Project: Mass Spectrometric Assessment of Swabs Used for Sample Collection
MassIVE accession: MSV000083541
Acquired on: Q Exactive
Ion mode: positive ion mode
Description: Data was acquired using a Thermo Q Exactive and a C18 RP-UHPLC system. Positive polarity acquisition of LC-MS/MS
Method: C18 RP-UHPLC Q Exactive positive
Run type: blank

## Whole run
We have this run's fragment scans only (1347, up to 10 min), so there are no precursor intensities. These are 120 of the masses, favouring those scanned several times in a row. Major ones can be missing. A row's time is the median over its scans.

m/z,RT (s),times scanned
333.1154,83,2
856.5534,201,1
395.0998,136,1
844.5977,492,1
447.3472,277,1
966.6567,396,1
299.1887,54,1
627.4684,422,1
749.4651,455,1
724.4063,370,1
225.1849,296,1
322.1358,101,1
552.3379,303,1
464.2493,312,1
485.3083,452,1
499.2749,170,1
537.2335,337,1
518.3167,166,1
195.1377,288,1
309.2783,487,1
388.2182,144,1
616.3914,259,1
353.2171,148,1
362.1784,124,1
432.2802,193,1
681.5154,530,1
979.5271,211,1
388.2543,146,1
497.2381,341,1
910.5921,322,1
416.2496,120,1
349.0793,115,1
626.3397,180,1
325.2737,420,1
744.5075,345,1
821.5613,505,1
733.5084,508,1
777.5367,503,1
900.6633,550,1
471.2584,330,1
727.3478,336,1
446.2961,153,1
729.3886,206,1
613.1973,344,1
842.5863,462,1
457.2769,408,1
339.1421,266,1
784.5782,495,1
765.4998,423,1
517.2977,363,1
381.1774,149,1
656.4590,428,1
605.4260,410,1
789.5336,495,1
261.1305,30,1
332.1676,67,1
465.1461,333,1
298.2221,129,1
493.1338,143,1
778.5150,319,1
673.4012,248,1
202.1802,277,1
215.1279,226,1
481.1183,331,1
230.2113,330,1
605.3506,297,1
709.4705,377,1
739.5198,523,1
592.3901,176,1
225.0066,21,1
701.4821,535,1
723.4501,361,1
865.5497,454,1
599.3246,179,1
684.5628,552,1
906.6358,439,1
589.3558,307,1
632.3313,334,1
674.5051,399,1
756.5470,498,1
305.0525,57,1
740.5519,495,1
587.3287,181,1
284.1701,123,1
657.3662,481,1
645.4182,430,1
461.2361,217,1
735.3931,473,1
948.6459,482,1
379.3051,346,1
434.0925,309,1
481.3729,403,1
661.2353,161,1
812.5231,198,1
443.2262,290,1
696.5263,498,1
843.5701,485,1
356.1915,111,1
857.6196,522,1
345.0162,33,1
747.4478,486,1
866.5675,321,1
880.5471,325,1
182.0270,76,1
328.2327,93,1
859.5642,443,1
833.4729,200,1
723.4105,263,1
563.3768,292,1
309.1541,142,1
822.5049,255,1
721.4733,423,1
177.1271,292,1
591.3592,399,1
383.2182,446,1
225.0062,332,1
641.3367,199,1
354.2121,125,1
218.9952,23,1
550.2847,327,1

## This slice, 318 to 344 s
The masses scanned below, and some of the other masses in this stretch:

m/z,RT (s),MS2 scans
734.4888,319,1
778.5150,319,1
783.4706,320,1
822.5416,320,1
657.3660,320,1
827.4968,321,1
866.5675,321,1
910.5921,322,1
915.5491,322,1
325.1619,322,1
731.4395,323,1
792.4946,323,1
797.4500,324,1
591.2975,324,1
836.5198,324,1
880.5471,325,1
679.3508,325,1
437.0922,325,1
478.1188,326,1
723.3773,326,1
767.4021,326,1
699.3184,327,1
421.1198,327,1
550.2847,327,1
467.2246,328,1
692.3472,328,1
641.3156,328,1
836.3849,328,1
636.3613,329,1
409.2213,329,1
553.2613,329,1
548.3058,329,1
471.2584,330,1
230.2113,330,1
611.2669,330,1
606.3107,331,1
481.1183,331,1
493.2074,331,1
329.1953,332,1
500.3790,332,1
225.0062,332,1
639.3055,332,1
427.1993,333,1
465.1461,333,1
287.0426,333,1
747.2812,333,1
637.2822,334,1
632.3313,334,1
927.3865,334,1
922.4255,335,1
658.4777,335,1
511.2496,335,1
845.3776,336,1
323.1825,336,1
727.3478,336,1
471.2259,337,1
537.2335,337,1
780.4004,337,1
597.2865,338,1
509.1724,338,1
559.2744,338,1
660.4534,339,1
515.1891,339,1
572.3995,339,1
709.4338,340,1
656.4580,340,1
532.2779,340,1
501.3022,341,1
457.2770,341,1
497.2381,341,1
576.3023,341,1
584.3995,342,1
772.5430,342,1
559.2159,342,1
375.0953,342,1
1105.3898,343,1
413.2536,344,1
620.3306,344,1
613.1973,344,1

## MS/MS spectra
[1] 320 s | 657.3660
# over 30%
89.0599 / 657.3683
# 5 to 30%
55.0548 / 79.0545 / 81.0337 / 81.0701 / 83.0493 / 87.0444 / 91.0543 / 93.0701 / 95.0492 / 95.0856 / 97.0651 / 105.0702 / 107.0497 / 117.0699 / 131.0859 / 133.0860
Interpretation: Tentatively HO-PEG14-OH, OCCOCCOCCOCCOCCOCCOCCOCCOCCOCCOCCOCCOCCOCCO (C28H58O15, [M+Na]+). Another ion of the same compound would help confirm this.
Assigned peaks:
- 55.0548 = C4H7+
- 79.0545 = C6H7+
- 81.0337 = C5H5O+
- 81.0701 = C6H9+
- 83.0493 = C5H7O+
- 87.0444 = C4H7O2+
- 89.0599 = C4H9O2+
- 91.0543 = C7H7+
- 93.0701 = C7H9+
- 95.0492 = C6H7O+
- 95.0856 = C7H11+
- 97.0651 = C6H9O+
- 105.0702 = C8H9+
- 107.0497 = C7H7O+
- 117.0699 = C9H9+
- 131.0859 = C10H11+
- 657.3683 = C28H58NaO15+ precursor

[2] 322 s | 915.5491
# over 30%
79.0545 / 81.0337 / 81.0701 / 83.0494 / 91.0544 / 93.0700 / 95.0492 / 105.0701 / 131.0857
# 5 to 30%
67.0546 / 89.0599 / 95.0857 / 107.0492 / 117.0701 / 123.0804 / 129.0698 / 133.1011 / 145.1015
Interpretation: Small ions: 145.1015 C11H13+, 131.0857 C10H11+, 129.0698 C10H9+, 123.0804 C8H11O+, 117.0701 C9H9+, 107.0492 C7H7O+, 105.0701 C8H9+, 95.0857 C7H11+, 95.0492 C6H7O+, 93.0700 C7H9+, 91.0544 C7H7+, 89.0599 C4H9O2+, 83.0494 C5H7O+, 81.0701 C6H9+, 81.0337 C5H5O+, 79.0545 C6H7+, 67.0546 C5H7+.

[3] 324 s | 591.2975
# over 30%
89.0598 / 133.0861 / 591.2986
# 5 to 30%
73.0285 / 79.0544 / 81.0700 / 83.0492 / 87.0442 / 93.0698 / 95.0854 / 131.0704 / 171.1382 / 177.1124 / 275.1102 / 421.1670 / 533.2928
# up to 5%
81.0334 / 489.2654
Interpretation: Tentative composition C26H48NaO13+.
Assigned peaks:
- 73.0285 = C3H5O2+
- 79.0544 = C6H7+
- 81.0334 = C5H5O+
- 81.0700 = C6H9+
- 83.0492 = C5H7O+
- 87.0442 = C4H7O2+
- 89.0598 = C4H9O2+
- 93.0698 = C7H9+
- 95.0854 = C7H11+
- 131.0704 = C6H11O3+
- 171.1382 = C10H19O2+
- 275.1102 = C10H20NaO7+
- 421.1670 = C16H30NaO11+
- 533.2928 = C24H46NaO11+ (loss of C2H2O2)
- 591.2986 = C26H48NaO13+ precursor

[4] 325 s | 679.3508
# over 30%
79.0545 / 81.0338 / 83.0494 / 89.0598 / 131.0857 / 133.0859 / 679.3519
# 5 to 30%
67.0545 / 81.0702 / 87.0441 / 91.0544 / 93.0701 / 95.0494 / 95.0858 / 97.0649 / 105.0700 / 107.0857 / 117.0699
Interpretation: Small ions: 131.0857 C10H11+, 117.0699 C9H9+, 107.0857 C8H11+, 105.0700 C8H9+, 97.0649 C6H9O+, 95.0858 C7H11+, 95.0494 C6H7O+, 93.0701 C7H9+, 91.0544 C7H7+, 89.0598 C4H9O2+, 87.0441 C4H7O2+, 83.0494 C5H7O+, 81.0702 C6H9+, 81.0338 C5H5O+, 79.0545 C6H7+, 67.0545 C5H7+. Tentative formulas, best first: C32H55O15+ 0.26; C36H55O10S+ 0.10.

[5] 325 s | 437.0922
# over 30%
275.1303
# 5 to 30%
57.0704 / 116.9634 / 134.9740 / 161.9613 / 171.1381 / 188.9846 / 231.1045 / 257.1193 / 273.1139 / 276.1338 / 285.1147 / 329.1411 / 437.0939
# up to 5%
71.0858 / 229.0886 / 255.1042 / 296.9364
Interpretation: Small ions: 171.1381 C10H19O2+, 57.0704 C4H9+.

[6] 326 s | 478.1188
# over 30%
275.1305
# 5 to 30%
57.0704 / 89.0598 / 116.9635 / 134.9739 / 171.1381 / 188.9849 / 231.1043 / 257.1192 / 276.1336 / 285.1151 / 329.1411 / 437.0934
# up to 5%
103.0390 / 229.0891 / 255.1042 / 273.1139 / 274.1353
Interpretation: Small ions: 171.1381 C10H19O2+, 89.0598 C4H9O2+, 57.0704 C4H9+.

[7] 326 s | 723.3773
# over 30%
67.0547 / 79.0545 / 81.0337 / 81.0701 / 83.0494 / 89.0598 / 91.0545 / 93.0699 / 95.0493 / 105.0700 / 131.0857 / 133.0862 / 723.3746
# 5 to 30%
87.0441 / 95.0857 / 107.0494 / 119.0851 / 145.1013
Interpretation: Small ions: 145.1013 C11H13+, 131.0857 C10H11+, 119.0851 C9H11+, 107.0494 C7H7O+, 105.0700 C8H9+, 95.0857 C7H11+, 95.0493 C6H7O+, 93.0699 C7H9+, 91.0545 C7H7+, 89.0598 C4H9O2+, 87.0441 C4H7O2+, 83.0494 C5H7O+, 81.0701 C6H9+, 81.0337 C5H5O+, 79.0545 C6H7+, 67.0547 C5H7+. Tentative formulas, best first: C34H59O16+ 0.29.

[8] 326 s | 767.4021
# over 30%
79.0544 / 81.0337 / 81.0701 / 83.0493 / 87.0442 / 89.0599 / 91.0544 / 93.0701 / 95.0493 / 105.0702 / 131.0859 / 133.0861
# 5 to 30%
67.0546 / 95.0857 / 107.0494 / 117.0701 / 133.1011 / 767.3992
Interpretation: Small ions: 131.0859 C10H11+, 117.0701 C9H9+, 107.0494 C7H7O+, 105.0702 C8H9+, 95.0857 C7H11+, 95.0493 C6H7O+, 93.0701 C7H9+, 91.0544 C7H7+, 89.0599 C4H9O2+, 87.0442 C4H7O2+, 83.0493 C5H7O+, 81.0701 C6H9+, 81.0337 C5H5O+, 79.0544 C6H7+, 67.0546 C5H7+.

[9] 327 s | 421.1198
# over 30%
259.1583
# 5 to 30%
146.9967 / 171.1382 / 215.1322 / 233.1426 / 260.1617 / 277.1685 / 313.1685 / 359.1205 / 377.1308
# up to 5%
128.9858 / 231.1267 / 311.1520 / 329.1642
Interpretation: Neutral losses: CO2 to 377.1308. Small ions: 171.1382 C10H19O2+.

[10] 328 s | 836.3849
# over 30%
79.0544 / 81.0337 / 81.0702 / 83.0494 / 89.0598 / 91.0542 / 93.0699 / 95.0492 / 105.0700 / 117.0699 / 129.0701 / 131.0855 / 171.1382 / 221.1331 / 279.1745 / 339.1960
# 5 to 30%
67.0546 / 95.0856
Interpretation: Small ions: 171.1382 C10H19O2+, 131.0855 C10H11+, 129.0701 C10H9+, 117.0699 C9H9+, 105.0700 C8H9+, 95.0856 C7H11+, 95.0492 C6H7O+, 93.0699 C7H9+, 91.0542 C7H7+, 89.0598 C4H9O2+, 83.0494 C5H7O+, 81.0702 C6H9+, 81.0337 C5H5O+, 79.0544 C6H7+, 67.0546 C5H7+. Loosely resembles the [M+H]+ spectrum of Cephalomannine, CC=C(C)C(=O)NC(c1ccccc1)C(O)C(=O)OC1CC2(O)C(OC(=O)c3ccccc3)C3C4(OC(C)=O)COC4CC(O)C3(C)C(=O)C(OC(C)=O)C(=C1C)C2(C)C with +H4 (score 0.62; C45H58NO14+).

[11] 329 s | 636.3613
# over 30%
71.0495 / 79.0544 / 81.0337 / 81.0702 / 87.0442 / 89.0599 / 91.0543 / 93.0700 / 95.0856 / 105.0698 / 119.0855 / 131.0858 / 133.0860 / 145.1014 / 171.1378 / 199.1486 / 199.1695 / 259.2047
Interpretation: Small ions: 145.1014 C11H13+, 131.0858 C10H11+, 119.0855 C9H11+, 105.0698 C8H9+, 95.0856 C7H11+, 93.0700 C7H9+, 91.0543 C7H7+, 89.0599 C4H9O2+, 87.0442 C4H7O2+, 81.0702 C6H9+, 81.0337 C5H5O+, 79.0544 C6H7+, 71.0495 C4H7O+. Tentative formulas, best first: C30H54NO13+ 0.11.

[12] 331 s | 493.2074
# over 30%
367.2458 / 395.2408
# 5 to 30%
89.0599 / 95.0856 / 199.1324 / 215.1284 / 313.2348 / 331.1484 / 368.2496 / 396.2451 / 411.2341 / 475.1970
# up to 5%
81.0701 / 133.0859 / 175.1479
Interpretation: C20H38NaO10S+; most likely C20H38O10S as [M+Na]+. No structure assigned.
Assigned peaks:
- 81.0701 = C6H9+
- 89.0599 = C4H9O2+
- 95.0856 = C7H11+
- 175.1479 = C13H19+
- 199.1324 = C11H19O3+
- 215.1284 = C11H19O4+
- 313.2348 = C16H34NaO4+
- 367.2458 = C19H36NaO5+
- 395.2408 = C20H36NaO6+ (loss of H2O4S)
- 411.2341 = C20H36NaO7+ (loss of H2O3S)
- 475.1970 = C20H36NaO9S+ (loss of H2O)

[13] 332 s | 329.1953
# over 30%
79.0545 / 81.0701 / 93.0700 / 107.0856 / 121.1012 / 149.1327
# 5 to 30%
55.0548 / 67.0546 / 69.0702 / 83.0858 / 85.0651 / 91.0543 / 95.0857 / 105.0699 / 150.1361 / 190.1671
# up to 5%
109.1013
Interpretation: C17H29O6+; most likely C17H28O6 as [M+H]+. No structure assigned. Class: Carboxylic acids and derivatives.
Assigned peaks:
- 55.0548 = C4H7+
- 67.0546 = C5H7+
- 69.0702 = C5H9+
- 79.0545 = C6H7+
- 81.0701 = C6H9+
- 83.0858 = C6H11+
- 85.0651 = C5H9O+
- 91.0543 = C7H7+
- 93.0700 = C7H9+
- 95.0857 = C7H11+
- 105.0699 = C8H9+
- 107.0856 = C8H11+
- 109.1013 = C8H13+
- 121.1012 = C9H13+
- 149.1327 = C11H17+

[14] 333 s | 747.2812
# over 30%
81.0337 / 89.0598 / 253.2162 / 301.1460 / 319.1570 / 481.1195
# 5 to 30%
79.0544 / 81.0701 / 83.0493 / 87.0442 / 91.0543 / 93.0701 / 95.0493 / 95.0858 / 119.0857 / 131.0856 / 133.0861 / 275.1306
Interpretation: Small ions: 131.0856 C10H11+, 119.0857 C9H11+, 95.0858 C7H11+, 95.0493 C6H7O+, 93.0701 C7H9+, 91.0543 C7H7+, 89.0598 C4H9O2+, 87.0442 C4H7O2+, 83.0493 C5H7O+, 81.0701 C6H9+, 81.0337 C5H5O+, 79.0544 C6H7+. Tentative formulas, best first: C32H47N2O18+ 0.18.

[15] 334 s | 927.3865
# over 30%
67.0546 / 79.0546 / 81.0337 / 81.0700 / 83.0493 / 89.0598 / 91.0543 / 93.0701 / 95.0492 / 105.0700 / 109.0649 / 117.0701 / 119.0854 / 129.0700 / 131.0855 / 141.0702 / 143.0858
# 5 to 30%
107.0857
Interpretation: Small ions: 143.0858 C11H11+, 141.0702 C11H9+, 131.0855 C10H11+, 129.0700 C10H9+, 119.0854 C9H11+, 117.0701 C9H9+, 109.0649 C7H9O+, 107.0857 C8H11+, 105.0700 C8H9+, 95.0492 C6H7O+, 93.0701 C7H9+, 91.0543 C7H7+, 89.0598 C4H9O2+, 83.0493 C5H7O+, 81.0700 C6H9+, 81.0337 C5H5O+, 79.0546 C6H7+, 67.0546 C5H7+.

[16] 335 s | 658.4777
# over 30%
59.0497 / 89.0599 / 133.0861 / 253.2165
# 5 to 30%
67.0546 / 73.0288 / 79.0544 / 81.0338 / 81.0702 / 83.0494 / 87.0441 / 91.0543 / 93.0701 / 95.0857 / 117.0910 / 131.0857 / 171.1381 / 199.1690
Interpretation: Small ions: 171.1381 C10H19O2+, 131.0857 C10H11+, 117.0910 C6H13O2+, 95.0857 C7H11+, 93.0701 C7H9+, 91.0543 C7H7+, 89.0599 C4H9O2+, 87.0441 C4H7O2+, 83.0494 C5H7O+, 81.0702 C6H9+, 81.0338 C5H5O+, 79.0544 C6H7+, 73.0288 C3H5O2+, 67.0546 C5H7+, 59.0497 C3H7O+.

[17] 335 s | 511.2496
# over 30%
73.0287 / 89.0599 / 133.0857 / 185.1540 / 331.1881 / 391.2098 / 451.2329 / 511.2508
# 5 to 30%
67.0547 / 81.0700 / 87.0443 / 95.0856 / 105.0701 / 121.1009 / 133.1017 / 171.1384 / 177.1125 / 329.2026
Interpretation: Neutral losses: C6H12O6 to 331.1881. Small ions: 171.1384 C10H19O2+, 121.1009 C9H13+, 105.0701 C8H9+, 95.0856 C7H11+, 89.0599 C4H9O2+, 87.0443 C4H7O2+, 81.0700 C6H9+, 73.0287 C3H5O2+, 67.0547 C5H7+.

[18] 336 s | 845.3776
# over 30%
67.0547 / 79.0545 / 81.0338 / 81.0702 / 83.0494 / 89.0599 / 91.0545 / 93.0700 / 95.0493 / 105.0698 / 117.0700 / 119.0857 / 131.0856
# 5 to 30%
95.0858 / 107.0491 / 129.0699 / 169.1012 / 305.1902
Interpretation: Small ions: 169.1012 C13H13+, 131.0856 C10H11+, 129.0699 C10H9+, 119.0857 C9H11+, 117.0700 C9H9+, 107.0491 C7H7O+, 105.0698 C8H9+, 95.0858 C7H11+, 95.0493 C6H7O+, 93.0700 C7H9+, 91.0545 C7H7+, 89.0599 C4H9O2+, 83.0494 C5H7O+, 81.0702 C6H9+, 81.0338 C5H5O+, 79.0545 C6H7+, 67.0547 C5H7+.

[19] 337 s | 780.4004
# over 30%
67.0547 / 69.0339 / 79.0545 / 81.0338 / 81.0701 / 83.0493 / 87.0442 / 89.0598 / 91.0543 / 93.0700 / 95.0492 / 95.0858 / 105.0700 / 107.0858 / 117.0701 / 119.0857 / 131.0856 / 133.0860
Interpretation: Small ions: 131.0856 C10H11+, 119.0857 C9H11+, 117.0701 C9H9+, 107.0858 C8H11+, 105.0700 C8H9+, 95.0858 C7H11+, 95.0492 C6H7O+, 93.0700 C7H9+, 91.0543 C7H7+, 89.0598 C4H9O2+, 87.0442 C4H7O2+, 83.0493 C5H7O+, 81.0701 C6H9+, 81.0338 C5H5O+, 79.0545 C6H7+, 69.0339 C4H5O+, 67.0547 C5H7+.

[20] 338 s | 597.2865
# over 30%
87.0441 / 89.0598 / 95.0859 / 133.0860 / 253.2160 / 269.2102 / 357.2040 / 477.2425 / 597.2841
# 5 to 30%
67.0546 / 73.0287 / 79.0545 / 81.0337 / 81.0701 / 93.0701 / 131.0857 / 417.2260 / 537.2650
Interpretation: Neutral losses: C2H4O2 to 537.2650. Small ions: 131.0857 C10H11+, 95.0859 C7H11+, 93.0701 C7H9+, 89.0598 C4H9O2+, 87.0441 C4H7O2+, 81.0701 C6H9+, 81.0337 C5H5O+, 79.0545 C6H7+, 73.0287 C3H5O2+, 67.0546 C5H7+. Tentative formulas, best first: C32H46NaO7S+ 0.17.

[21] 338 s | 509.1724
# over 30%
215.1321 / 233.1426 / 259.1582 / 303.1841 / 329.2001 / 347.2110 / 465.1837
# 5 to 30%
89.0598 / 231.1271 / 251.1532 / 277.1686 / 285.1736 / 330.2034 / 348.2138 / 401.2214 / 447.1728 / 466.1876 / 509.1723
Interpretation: Neutral losses: CO2 to 465.1837. Small ions: 89.0598 C4H9O2+.

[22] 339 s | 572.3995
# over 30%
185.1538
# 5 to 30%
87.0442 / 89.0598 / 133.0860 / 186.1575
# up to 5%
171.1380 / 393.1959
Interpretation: Tentatively CCCCCCCCC(=O)OCCOCCOCCOCCOCCOCCOCCOCCOCCO (C27H54O11, [M+NH4]+). Class: Fatty Acyls.
Candidates for C27H54O11 [M+NH4]+, with the chance of each:
- 0.61 CCCCCCCCC(=O)OCCOCCOCCOCCOCCOCCOCCOCCOCCO
- 0.39 none of these
Assigned peaks:
- 87.0442 = C4H7O2+
- 89.0598 = C4H9O2+
- 171.1380 = C10H19O2+
- 185.1538 = C11H21O2+

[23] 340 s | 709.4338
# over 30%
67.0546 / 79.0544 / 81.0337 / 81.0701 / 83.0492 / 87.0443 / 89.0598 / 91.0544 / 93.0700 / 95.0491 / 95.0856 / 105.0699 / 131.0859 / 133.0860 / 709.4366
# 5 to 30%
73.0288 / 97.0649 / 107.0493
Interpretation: C33H66NaO14+; most likely C33H66O14 as [M+Na]+. No structure assigned. Another ion of the same compound would help confirm this.
Assigned peaks:
- 67.0546 = C5H7+
- 73.0288 = C3H5O2+
- 79.0544 = C6H7+
- 81.0337 = C5H5O+
- 81.0701 = C6H9+
- 83.0492 = C5H7O+
- 87.0443 = C4H7O2+
- 89.0598 = C4H9O2+
- 91.0544 = C7H7+
- 93.0700 = C7H9+
- 95.0491 = C6H7O+
- 95.0856 = C7H11+
- 97.0649 = C6H9O+
- 105.0699 = C8H9+
- 107.0493 = C7H7O+
- 131.0859 = C10H11+
- 709.4366 = C33H66NaO14+ precursor

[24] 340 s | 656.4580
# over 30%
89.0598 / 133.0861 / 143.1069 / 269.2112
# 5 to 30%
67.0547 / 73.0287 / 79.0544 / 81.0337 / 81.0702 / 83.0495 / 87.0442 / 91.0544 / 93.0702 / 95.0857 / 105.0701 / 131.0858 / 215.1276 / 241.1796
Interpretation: C32H66NO12+; most likely C32H62O12 as [M+NH4]+. No structure assigned. A better scan would help confirm this.
Assigned peaks:
- 67.0547 = C5H7+
- 73.0287 = C3H5O2+
- 79.0544 = C6H7+
- 81.0337 = C5H5O+
- 81.0702 = C6H9+
- 83.0495 = C5H7O+
- 87.0442 = C4H7O2+
- 89.0598 = C4H9O2+
- 91.0544 = C7H7+
- 93.0702 = C7H9+
- 95.0857 = C7H11+
- 105.0701 = C8H9+
- 131.0858 = C10H11+
- 143.1069 = C8H15O2+
- 215.1276 = C11H19O4+
- 241.1796 = C14H25O3+
- 269.2112 = C16H29O3+

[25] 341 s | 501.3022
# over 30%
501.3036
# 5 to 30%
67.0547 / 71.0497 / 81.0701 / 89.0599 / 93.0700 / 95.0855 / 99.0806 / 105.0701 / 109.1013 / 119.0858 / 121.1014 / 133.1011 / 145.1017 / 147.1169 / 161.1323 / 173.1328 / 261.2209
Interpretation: Small ions: 173.1328 C13H17+, 161.1323 C12H17+, 147.1169 C11H15+, 145.1017 C11H13+, 121.1014 C9H13+, 119.0858 C9H11+, 109.1013 C8H13+, 105.0701 C8H9+, 99.0806 C6H11O+, 95.0855 C7H11+, 93.0700 C7H9+, 89.0599 C4H9O2+, 81.0701 C6H9+, 71.0497 C4H7O+, 67.0547 C5H7+. Tentative formulas, best first: C24H46NaO9+ 0.15.

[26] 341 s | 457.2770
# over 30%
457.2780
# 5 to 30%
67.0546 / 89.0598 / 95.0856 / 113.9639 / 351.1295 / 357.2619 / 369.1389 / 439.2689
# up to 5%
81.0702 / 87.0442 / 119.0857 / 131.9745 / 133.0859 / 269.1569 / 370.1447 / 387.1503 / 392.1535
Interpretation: Small ions: 119.0857 C9H11+, 95.0856 C7H11+, 89.0598 C4H9O2+, 87.0442 C4H7O2+, 81.0702 C6H9+, 67.0546 C5H7+.

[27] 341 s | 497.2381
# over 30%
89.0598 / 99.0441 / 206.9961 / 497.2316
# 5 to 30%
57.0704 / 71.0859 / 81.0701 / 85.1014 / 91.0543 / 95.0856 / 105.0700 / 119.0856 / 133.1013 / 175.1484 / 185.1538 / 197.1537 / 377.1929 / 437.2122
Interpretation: Small ions: 119.0856 C9H11+, 105.0700 C8H9+, 99.0441 C5H7O2+, 95.0856 C7H11+, 91.0543 C7H7+, 89.0598 C4H9O2+, 85.1014 C6H13+, 81.0701 C6H9+, 71.0859 C5H11+, 57.0704 C4H9+.

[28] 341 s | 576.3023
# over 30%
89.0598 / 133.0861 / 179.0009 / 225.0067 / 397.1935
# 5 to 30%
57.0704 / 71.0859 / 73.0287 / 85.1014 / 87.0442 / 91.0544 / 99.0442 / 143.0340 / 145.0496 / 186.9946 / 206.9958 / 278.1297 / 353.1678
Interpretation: Tentative composition C24H50NO12S+. Another ion of the same compound would help confirm this.
Assigned peaks:
- 57.0704 = C4H9+
- 71.0859 = C5H11+
- 73.0287 = C3H5O2+
- 85.1014 = C6H13+
- 87.0442 = C4H7O2+
- 89.0598 = C4H9O2+
- 91.0544 = C7H7+
- 99.0442 = C5H7O2+
- 143.0340 = C6H7O4+
- 145.0496 = C6H9O4+
- 179.0009 = C5H7O5S+
- 206.9958 = C6H7O6S+
- 225.0067 = C6H9O7S+
- 278.1297 = C19H18O2+•

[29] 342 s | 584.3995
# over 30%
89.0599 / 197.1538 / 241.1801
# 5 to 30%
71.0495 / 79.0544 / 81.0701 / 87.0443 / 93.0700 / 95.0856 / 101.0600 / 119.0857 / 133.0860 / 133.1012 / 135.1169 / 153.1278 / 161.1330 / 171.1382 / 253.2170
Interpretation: C28H58NO11+; most likely C28H54O11 as [M+NH4]+. No structure assigned.
Candidates for C28H54O11 [M+NH4]+, with the chance of each:
- 0.15 C=CCCCCCCCC(=O)OCCOCCOCCOCCOCCOCCOCCOCCOCCO (in silico)
- 0.85 none of these
Assigned peaks:
- 71.0495 = C4H7O+
- 79.0544 = C6H7+
- 81.0701 = C6H9+
- 87.0443 = C4H7O2+
- 89.0599 = C4H9O2+
- 93.0700 = C7H9+
- 95.0856 = C7H11+
- 101.0600 = C5H9O2+
- 119.0857 = C9H11+
- 135.1169 = C10H15+
- 153.1278 = C10H17O+
- 161.1330 = C12H17+
- 171.1382 = C10H19O2+
- 197.1538 = C12H21O2+
- 241.1801 = C14H25O3+
- 253.2170 = C16H29O2+

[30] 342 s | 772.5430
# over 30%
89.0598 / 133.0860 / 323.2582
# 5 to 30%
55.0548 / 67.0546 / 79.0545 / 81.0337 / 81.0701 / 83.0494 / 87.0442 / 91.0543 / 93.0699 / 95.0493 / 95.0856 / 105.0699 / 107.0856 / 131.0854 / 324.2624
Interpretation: Tentative composition C38H78NO14+. This spectrum alone may not be enough to confirm it.
Assigned peaks:
- 55.0548 = C4H7+
- 67.0546 = C5H7+
- 79.0545 = C6H7+
- 81.0337 = C5H5O+
- 81.0701 = C6H9+
- 83.0494 = C5H7O+
- 87.0442 = C4H7O2+
- 89.0598 = C4H9O2+
- 91.0543 = C7H7+
- 93.0699 = C7H9+
- 95.0493 = C6H7O+
- 95.0856 = C7H11+
- 105.0699 = C8H9+
- 107.0856 = C8H11+
- 131.0854 = C10H11+
- 323.2582 = C20H35O3+

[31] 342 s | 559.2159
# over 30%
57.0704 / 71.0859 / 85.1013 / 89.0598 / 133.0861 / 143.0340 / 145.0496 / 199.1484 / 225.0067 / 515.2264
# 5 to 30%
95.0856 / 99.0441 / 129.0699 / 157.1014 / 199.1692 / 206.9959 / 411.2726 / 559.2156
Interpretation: Neutral losses: CO2 to 515.2264. Small ions: 157.1014 C12H13+, 129.0699 C10H9+, 99.0441 C5H7O2+, 95.0856 C7H11+, 89.0598 C4H9O2+, 85.1013 C6H13+, 71.0859 C5H11+, 57.0704 C4H9+.

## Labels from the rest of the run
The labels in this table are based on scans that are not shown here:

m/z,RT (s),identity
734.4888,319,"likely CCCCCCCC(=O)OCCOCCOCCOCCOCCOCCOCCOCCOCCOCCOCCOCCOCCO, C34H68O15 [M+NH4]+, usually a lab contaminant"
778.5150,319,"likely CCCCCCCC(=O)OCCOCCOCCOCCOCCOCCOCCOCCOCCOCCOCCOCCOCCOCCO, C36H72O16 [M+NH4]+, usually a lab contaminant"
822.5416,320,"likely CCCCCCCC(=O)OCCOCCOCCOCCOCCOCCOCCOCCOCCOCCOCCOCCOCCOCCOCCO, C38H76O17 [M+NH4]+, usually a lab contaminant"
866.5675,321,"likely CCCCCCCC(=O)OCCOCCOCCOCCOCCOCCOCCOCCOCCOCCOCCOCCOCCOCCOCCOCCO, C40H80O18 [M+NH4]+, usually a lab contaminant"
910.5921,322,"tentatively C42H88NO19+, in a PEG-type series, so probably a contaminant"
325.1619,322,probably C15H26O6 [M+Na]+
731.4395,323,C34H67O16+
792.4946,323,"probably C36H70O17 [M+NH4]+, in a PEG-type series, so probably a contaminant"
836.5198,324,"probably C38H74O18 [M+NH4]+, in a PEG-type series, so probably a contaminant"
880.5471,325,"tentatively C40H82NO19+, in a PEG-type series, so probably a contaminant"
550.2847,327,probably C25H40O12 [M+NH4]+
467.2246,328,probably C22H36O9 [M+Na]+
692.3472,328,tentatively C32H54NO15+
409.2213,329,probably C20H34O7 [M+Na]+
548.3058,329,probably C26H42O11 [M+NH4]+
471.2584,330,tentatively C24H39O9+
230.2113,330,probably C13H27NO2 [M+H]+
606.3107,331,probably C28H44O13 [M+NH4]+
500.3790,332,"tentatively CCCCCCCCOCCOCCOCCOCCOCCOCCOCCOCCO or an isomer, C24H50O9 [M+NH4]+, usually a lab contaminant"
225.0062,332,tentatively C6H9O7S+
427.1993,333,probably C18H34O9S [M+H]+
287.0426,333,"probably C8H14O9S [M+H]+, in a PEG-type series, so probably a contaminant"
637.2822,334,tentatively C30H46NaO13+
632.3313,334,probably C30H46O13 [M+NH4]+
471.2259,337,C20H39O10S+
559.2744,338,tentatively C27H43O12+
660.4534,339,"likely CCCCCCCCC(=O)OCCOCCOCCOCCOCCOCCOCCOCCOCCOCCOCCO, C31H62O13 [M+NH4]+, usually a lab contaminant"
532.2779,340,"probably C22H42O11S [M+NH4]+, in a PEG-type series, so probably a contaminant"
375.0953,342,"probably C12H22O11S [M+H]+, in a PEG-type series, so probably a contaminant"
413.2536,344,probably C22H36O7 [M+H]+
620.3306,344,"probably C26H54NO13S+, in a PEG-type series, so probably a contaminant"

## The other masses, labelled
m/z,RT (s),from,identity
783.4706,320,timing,"probably [M+Na]+ of the molecule that gives 778.5150 (C36H72O16), usually a lab contaminant"
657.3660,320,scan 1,"tentatively HO-PEG14-OH, C28H58O15 [M+Na]+, usually a lab contaminant"
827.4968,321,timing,"probably [M+Na]+ of the molecule that gives 822.5416 (C38H76O17), usually a lab contaminant"
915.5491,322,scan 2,unassigned
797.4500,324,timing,"probably [M+Na]+ of the molecule that gives 792.4946 (C36H70O17), in a PEG-type series, so probably a contaminant"
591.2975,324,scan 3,"tentatively C26H48NaO13+, in a PEG-type series, so probably a contaminant"
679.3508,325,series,"probably a PEG-type polymer or detergent, in a series 44.026 Da apart in neutral mass"
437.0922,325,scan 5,unassigned
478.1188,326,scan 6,unassigned
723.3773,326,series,"probably a PEG-type polymer or detergent, in a series 44.026 Da apart in neutral mass"
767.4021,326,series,"probably a PEG-type polymer or detergent, in a series 44.026 Da apart in neutral mass"
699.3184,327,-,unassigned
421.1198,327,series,"probably a PEG-type polymer or detergent, in a series 44.026 Da apart in neutral mass"
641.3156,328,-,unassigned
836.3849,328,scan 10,unassigned
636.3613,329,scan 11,unassigned
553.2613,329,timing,probably [M+Na]+ of the molecule that gives 548.3058 (C26H42O11)
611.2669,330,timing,probably [M+Na]+ of the molecule that gives 606.3107 (C28H44O13)
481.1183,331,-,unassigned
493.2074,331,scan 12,"probably C20H38O10S [M+Na]+, in a PEG-type series, so probably a contaminant"
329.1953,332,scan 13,probably C17H28O6 [M+H]+
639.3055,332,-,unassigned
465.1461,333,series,"probably a PEG-type polymer or detergent, in a series 44.026 Da apart in neutral mass"
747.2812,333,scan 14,unassigned
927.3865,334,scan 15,unassigned
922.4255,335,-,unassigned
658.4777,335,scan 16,unassigned
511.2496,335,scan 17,unassigned
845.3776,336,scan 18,unassigned
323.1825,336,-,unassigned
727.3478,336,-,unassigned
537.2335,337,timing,"probably [M+Na]+ of the molecule that gives 532.2779 (C22H42O11S), in a PEG-type series, so probably a contaminant"
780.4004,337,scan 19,unassigned
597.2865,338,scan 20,unassigned
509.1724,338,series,"probably a PEG-type polymer or detergent, in a series 44.026 Da apart in neutral mass"
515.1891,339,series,"probably a PEG-type polymer or detergent, in a series 44.026 Da apart in neutral mass"
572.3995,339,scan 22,"tentatively CCCCCCCCC(=O)OCCOCCOCCOCCOCCOCCOCCOCCOCCO, C27H54O11 [M+NH4]+, usually a lab contaminant"
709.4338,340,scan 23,probably C33H66O14 [M+Na]+
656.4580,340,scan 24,probably C32H62O12 [M+NH4]+
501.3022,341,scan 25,unassigned
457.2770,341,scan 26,unassigned
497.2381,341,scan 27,unassigned
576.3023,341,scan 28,"tentatively C24H50NO12S+, in a PEG-type series, so probably a contaminant"
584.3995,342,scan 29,probably C28H54O11 [M+NH4]+
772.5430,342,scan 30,tentatively C38H78NO14+
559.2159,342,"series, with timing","probably [M+2Na-H]+ of the molecule that gives 532.2779 (C22H42O11S), in a PEG-type series, so probably a contaminant"
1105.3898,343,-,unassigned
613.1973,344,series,"probably a PEG-type polymer or detergent, in a series 44.026 Da apart in neutral mass"

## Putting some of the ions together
- At 319 s, 2 masses probably come from one molecule, likely CCCCCCCC(=O)OCCOCCOCCOCCOCCOCCOCCOCCOCCOCCOCCOCCOCCOCCO (C36H72O16), usually a lab contaminant: 778.5150 [M+NH4]+ and 783.4706 [M+Na]+.
- At 320 s, 2 masses probably come from one molecule, likely CCCCCCCC(=O)OCCOCCOCCOCCOCCOCCOCCOCCOCCOCCOCCOCCOCCOCCOCCO (C38H76O17), usually a lab contaminant: 822.5416 [M+NH4]+ and 827.4968 [M+Na]+.
- At 323 s, 2 masses probably come from one molecule, C36H70O17, in a PEG-type series, so probably a contaminant: 792.4946 [M+NH4]+ and 797.4500 [M+Na]+.
- At 329 s, 2 masses probably come from one molecule, C26H42O11: 548.3058 [M+NH4]+ and 553.2613 [M+Na]+.
- At 331 s, 2 masses probably come from one molecule, C28H44O13: 606.3107 [M+NH4]+ and 611.2669 [M+Na]+.
- At 340 s, 3 masses probably come from one molecule, C22H42O11S, in a PEG-type series, so probably a contaminant: 532.2779 [M+NH4]+, 537.2335 [M+Na]+ and 559.2159 [M+2Na-H]+.